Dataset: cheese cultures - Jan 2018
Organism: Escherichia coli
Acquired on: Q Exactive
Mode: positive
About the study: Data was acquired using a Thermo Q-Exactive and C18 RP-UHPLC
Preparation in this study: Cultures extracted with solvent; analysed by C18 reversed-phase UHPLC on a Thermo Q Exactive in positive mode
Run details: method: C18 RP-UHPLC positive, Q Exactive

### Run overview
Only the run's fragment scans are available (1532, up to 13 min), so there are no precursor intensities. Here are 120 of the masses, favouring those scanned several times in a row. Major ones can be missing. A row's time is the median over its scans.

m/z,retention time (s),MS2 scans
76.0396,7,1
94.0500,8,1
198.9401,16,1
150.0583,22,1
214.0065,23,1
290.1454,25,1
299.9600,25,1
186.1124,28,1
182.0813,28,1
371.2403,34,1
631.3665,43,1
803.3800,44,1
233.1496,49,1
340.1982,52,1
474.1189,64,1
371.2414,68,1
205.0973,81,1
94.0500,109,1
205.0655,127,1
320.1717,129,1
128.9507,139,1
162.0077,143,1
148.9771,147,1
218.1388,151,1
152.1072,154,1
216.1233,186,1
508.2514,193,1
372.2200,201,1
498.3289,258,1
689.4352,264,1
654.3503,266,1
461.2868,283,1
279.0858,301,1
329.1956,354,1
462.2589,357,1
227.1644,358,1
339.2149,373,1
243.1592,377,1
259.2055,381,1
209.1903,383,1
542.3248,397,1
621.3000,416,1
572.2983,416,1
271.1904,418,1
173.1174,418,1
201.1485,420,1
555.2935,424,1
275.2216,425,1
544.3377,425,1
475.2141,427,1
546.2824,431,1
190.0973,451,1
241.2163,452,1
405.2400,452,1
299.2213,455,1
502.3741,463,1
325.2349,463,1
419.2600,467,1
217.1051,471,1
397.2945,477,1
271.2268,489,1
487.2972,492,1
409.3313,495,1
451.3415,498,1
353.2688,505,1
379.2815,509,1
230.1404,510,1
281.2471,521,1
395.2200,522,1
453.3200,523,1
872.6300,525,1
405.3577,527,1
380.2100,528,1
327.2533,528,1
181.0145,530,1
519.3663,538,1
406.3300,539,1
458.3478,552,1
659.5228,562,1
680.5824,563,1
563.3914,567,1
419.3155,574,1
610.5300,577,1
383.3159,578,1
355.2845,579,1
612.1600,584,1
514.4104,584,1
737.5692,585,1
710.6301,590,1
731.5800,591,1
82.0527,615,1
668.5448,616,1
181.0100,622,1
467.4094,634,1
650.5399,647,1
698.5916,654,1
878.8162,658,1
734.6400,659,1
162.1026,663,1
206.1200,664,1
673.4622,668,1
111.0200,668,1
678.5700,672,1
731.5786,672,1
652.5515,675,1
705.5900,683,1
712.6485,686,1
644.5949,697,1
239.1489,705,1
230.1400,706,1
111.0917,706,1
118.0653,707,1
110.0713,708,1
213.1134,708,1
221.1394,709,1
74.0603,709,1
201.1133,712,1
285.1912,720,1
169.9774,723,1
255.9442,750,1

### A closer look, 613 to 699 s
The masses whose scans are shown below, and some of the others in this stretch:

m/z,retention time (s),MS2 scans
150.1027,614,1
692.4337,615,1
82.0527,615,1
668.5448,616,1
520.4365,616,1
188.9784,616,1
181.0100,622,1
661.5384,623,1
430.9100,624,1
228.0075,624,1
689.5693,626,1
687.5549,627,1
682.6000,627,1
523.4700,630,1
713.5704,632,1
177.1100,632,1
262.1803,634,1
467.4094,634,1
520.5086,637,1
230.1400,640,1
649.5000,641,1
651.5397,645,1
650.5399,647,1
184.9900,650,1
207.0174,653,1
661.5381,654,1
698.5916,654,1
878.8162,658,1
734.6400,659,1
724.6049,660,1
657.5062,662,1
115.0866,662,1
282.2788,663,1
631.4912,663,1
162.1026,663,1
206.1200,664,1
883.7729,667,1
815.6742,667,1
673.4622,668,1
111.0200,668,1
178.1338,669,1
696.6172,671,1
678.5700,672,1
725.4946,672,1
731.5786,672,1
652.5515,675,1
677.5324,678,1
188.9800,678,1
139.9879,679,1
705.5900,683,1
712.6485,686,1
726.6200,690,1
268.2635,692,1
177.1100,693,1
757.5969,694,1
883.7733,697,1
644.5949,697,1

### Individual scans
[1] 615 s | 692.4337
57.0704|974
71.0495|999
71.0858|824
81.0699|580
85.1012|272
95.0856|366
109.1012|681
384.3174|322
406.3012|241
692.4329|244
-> Low-mass fragments fit 109.1012 C8H13+, 95.0856 C7H11+, 85.1012 C6H13+, 81.0699 C6H9+, 71.0858 C5H11+, 71.0495 C4H7O+, 57.0704 C4H9+.

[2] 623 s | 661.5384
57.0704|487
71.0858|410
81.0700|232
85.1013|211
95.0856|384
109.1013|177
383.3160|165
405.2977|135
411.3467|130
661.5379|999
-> Likely formula C39H74O6 ([M+Na]+, ion C39H74NaO6+). (p = 0.97). Class: Glycerolipids.
Peak assignments: m/z 661.5379 precursor | m/z 411.3467 C25H47O4+ | m/z 405.2977 C23H42NaO4+ | m/z 383.3160 C23H43O4+ | m/z 109.1013 C8H13+ | m/z 95.0856 C7H11+ | m/z 85.1013 C6H13+ | m/z 81.0700 C6H9+ | m/z 71.0858 C5H11+ | m/z 57.0704 C4H9+

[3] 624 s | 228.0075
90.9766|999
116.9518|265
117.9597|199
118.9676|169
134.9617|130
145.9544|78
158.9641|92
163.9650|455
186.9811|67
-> Reads as inorganic or metal-containing ion. (p = 0.80)

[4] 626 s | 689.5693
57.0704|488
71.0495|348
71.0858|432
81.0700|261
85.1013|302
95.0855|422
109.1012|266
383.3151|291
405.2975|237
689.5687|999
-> Tentative composition C41H78NaO6+.
Peak assignments: m/z 689.5687 precursor | m/z 405.2975 C23H42NaO4+ | m/z 383.3151 C23H43O4+ | m/z 109.1012 C8H13+ | m/z 95.0855 C7H11+ | m/z 85.1013 C6H13+ | m/z 81.0700 C6H9+ | m/z 71.0858 C5H11+ | m/z 71.0495 C4H7O+ | m/z 57.0704 C4H9+

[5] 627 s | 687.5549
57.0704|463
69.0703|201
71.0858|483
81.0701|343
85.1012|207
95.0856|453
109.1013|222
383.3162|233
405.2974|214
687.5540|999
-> Likely formula C41H76O6 ([M+Na]+, ion C41H76NaO6+). (p = 0.97). Class: Glycerolipids.
Peak assignments: m/z 687.5540 precursor | m/z 405.2974 C23H42NaO4+ | m/z 383.3162 C23H43O4+ | m/z 109.1013 C8H13+ | m/z 95.0856 C7H11+ | m/z 85.1012 C6H13+ | m/z 81.0701 C6H9+ | m/z 71.0858 C5H11+ | m/z 69.0703 C5H9+ | m/z 57.0704 C4H9+

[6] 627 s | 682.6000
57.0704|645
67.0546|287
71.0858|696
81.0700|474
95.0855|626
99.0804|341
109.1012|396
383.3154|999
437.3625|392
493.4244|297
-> Appears at about the same time as scan 5, and the two masses fit one molecule, C41H76O6, as [M+Na]+ there and [M+NH4]+ here. [M+NH4]+ of TG 38:1, C41H76O6 (rule-based lipid annotation).
Peak assignments: m/z 493.4244 C31H57O4+ | m/z 437.3625 C27H49O4+ | m/z 383.3154 C23H43O4+ | m/z 109.1012 C8H13+ | m/z 99.0804 C6H11O+ | m/z 95.0855 C7H11+ | m/z 81.0700 C6H9+ | m/z 71.0858 C5H11+ | m/z 67.0546 C5H7+ | m/z 57.0704 C4H9+

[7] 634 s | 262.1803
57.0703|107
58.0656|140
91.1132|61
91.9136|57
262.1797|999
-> Likely formula C16H23NO2 ([M+H]+, ion C16H24NO2+). (p = 0.83).
Peak assignments: m/z 262.1797 precursor | m/z 58.0656 C3H8N+ | m/z 57.0703 C4H9+

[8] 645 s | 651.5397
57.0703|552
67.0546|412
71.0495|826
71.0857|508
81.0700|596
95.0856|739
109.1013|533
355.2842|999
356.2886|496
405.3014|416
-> Low-mass fragments fit 109.1013 C8H13+, 95.0856 C7H11+, 81.0700 C6H9+, 71.0857 C5H11+, 71.0495 C4H7O+, 67.0546 C5H7+, 57.0703 C4H9+.

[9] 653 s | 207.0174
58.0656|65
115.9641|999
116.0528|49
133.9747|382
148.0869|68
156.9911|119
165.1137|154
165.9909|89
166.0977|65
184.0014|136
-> Low-mass fragments fit 58.0656 C3H8N+.

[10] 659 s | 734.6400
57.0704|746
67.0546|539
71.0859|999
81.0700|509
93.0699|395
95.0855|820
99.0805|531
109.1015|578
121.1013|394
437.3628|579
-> Low-mass fragments fit 121.1013 C9H13+, 109.1015 C8H13+, 99.0805 C6H11O+, 95.0855 C7H11+, 93.0699 C7H9+, 81.0700 C6H9+, 71.0859 C5H11+, 67.0546 C5H7+, 57.0704 C4H9+.

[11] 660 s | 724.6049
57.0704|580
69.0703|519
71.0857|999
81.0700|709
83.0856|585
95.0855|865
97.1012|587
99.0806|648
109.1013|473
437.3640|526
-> Tentative composition C43H82NO7+.
Peak assignments: m/z 437.3640 C27H49O4+ | m/z 109.1013 C8H13+ | m/z 99.0806 C6H11O+ | m/z 97.1012 C7H13+ | m/z 95.0855 C7H11+ | m/z 83.0856 C6H11+ | m/z 81.0700 C6H9+ | m/z 71.0857 C5H11+ | m/z 69.0703 C5H9+ | m/z 57.0704 C4H9+

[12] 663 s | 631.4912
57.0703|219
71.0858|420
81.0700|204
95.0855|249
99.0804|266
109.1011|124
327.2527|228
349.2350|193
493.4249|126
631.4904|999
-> Tentative composition C37H68NaO6+.
Peak assignments: m/z 631.4904 precursor | m/z 349.2350 C19H34NaO4+ | m/z 327.2527 C19H35O4+ | m/z 109.1011 C8H13+ | m/z 99.0804 C6H11O+ | m/z 95.0855 C7H11+ | m/z 81.0700 C6H9+ | m/z 71.0858 C5H11+ | m/z 57.0703 C4H9+

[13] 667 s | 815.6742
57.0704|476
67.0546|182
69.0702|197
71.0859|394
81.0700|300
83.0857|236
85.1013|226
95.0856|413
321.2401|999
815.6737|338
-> Tentative composition C49H92NaO7+.
Peak assignments: m/z 815.6737 precursor | m/z 321.2401 C18H34NaO3+ | m/z 95.0856 C7H11+ | m/z 85.1013 C6H13+ | m/z 83.0857 C6H11+ | m/z 81.0700 C6H9+ | m/z 71.0859 C5H11+ | m/z 69.0702 C5H9+ | m/z 67.0546 C5H7+ | m/z 57.0704 C4H9+

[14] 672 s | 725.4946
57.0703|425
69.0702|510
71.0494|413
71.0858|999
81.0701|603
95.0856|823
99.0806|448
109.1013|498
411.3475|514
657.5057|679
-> Formula candidates: C39H69N2O10+ 0.54. Assuming C39H69N2O10+: peaks explained: 411.3475 C25H47O4+, 109.1013 C8H13+, 99.0806 C6H11O+, 95.0856 C7H11+, 81.0701 C6H9+, 71.0858 C5H11+, 71.0494 C4H7O+, 69.0702 C5H9+, 57.0703 C4H9+.

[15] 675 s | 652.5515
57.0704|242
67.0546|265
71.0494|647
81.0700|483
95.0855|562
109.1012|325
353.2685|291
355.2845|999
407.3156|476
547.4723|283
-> Likely formula C39H70O6 ([M+NH4]+, ion C39H74NO6+). (p = 0.90). Class: Glycerolipids.
Peak assignments: m/z 547.4723 C35H63O4+ | m/z 407.3156 C25H43O4+ | m/z 355.2845 C21H39O4+ | m/z 353.2685 C21H37O4+ | m/z 109.1012 C8H13+ | m/z 95.0855 C7H11+ | m/z 81.0700 C6H9+ | m/z 71.0494 C4H7O+ | m/z 67.0546 C5H7+ | m/z 57.0704 C4H9+

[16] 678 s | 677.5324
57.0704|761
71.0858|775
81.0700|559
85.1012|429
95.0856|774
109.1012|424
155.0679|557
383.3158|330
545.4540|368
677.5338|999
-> Tentative composition C39H74NaO7+.
Peak assignments: m/z 677.5338 precursor | m/z 545.4540 C33H62NaO4+ | m/z 383.3158 C23H43O4+ | m/z 155.0679 C6H12NaO3+ | m/z 109.1012 C8H13+ | m/z 95.0856 C7H11+ | m/z 85.1012 C6H13+ | m/z 81.0700 C6H9+ | m/z 71.0858 C5H11+ | m/z 57.0704 C4H9+

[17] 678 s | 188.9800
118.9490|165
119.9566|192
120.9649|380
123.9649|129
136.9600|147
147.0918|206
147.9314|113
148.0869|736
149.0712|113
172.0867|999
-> Unassigned.

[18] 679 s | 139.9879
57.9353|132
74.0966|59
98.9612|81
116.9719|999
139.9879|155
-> Likely nickel adduct ion: NiC4H6N2+. (p = 0.60)

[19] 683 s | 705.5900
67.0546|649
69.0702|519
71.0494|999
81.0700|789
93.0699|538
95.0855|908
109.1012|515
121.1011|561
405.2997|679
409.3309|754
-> Formula candidates: C39H82N2O6P+ 0.56. The first would be C39H81N2O6P as [M+H]+. Assuming C39H82N2O6P+: peaks explained: 121.1011 C9H13+, 109.1012 C8H13+, 95.0855 C7H11+, 93.0699 C7H9+, 81.0700 C6H9+, 71.0494 C4H7O+, 69.0702 C5H9+, 67.0546 C5H7+.

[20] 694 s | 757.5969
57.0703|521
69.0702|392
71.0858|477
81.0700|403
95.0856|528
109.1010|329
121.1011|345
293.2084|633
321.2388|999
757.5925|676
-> Low-mass fragments fit 121.1011 C9H13+, 109.1010 C8H13+, 95.0856 C7H11+, 81.0700 C6H9+, 71.0858 C5H11+, 69.0702 C5H9+, 57.0703 C4H9+. Formula candidates: C42H81N2O9+ 0.08.

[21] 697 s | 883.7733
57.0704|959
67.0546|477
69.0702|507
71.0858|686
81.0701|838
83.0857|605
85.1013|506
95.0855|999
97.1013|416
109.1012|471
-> Likely formula C55H104O6 ([M+Na]+, ion C55H104NaO6+). (p = 0.90). Class: Glycerolipids.
Peak assignments: m/z 109.1012 C8H13+ | m/z 97.1013 C7H13+ | m/z 95.0855 C7H11+ | m/z 85.1013 C6H13+ | m/z 83.0857 C6H11+ | m/z 81.0701 C6H9+ | m/z 71.0858 C5H11+ | m/z 69.0702 C5H9+ | m/z 67.0546 C5H7+ | m/z 57.0704 C4H9+

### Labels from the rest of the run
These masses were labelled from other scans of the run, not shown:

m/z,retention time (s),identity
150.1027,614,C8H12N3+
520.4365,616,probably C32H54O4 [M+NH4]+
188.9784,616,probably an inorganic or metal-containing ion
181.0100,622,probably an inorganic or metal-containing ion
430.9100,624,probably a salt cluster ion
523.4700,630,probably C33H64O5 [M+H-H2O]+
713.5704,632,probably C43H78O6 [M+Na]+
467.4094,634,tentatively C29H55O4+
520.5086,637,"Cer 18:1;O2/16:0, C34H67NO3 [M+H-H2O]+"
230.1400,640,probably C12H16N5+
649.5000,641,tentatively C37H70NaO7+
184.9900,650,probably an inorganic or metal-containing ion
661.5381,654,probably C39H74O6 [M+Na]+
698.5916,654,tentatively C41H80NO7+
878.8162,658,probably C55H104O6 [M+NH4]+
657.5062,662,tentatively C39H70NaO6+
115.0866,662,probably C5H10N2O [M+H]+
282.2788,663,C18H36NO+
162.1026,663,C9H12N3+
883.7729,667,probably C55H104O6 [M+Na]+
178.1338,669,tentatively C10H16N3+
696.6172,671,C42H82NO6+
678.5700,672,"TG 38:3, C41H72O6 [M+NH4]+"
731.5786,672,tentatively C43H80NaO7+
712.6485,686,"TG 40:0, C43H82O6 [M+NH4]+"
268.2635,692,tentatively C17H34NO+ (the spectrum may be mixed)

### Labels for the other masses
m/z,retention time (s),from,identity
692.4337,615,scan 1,not assigned
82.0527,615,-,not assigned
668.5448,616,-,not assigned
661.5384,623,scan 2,probably C39H74O6 [M+Na]+
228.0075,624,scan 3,probably an inorganic or metal-containing ion
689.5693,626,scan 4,tentatively C41H78NaO6+
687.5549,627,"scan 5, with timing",probably [M+Na]+ of the molecule that gives 682.6000 (TG 38:1)
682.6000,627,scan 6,"TG 38:1, C41H76O6 [M+NH4]+"
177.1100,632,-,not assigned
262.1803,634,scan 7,probably C16H23NO2 [M+H]+
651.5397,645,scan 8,not assigned
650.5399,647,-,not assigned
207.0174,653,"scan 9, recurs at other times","not assigned (perhaps background, or a peak's tail)"
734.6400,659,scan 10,not assigned
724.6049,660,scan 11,tentatively C43H82NO7+
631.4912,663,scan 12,tentatively C37H68NaO6+
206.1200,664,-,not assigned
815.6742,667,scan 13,tentatively C49H92NaO7+
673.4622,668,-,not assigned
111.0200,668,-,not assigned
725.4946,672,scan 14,not assigned
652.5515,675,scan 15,probably C39H70O6 [M+NH4]+
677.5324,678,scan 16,tentatively C39H74NaO7+
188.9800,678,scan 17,not assigned
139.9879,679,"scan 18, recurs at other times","probably a nickel adduct ion (perhaps background, or a peak's tail)"
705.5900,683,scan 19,not assigned
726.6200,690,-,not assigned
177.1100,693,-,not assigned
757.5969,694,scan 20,not assigned
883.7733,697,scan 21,probably C55H104O6 [M+Na]+
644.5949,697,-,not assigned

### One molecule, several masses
- At 627 s, 2 masses probably come from one molecule, TG 38:1 (C41H76O6): 682.6000 [M+NH4]+ and 687.5549 [M+Na]+.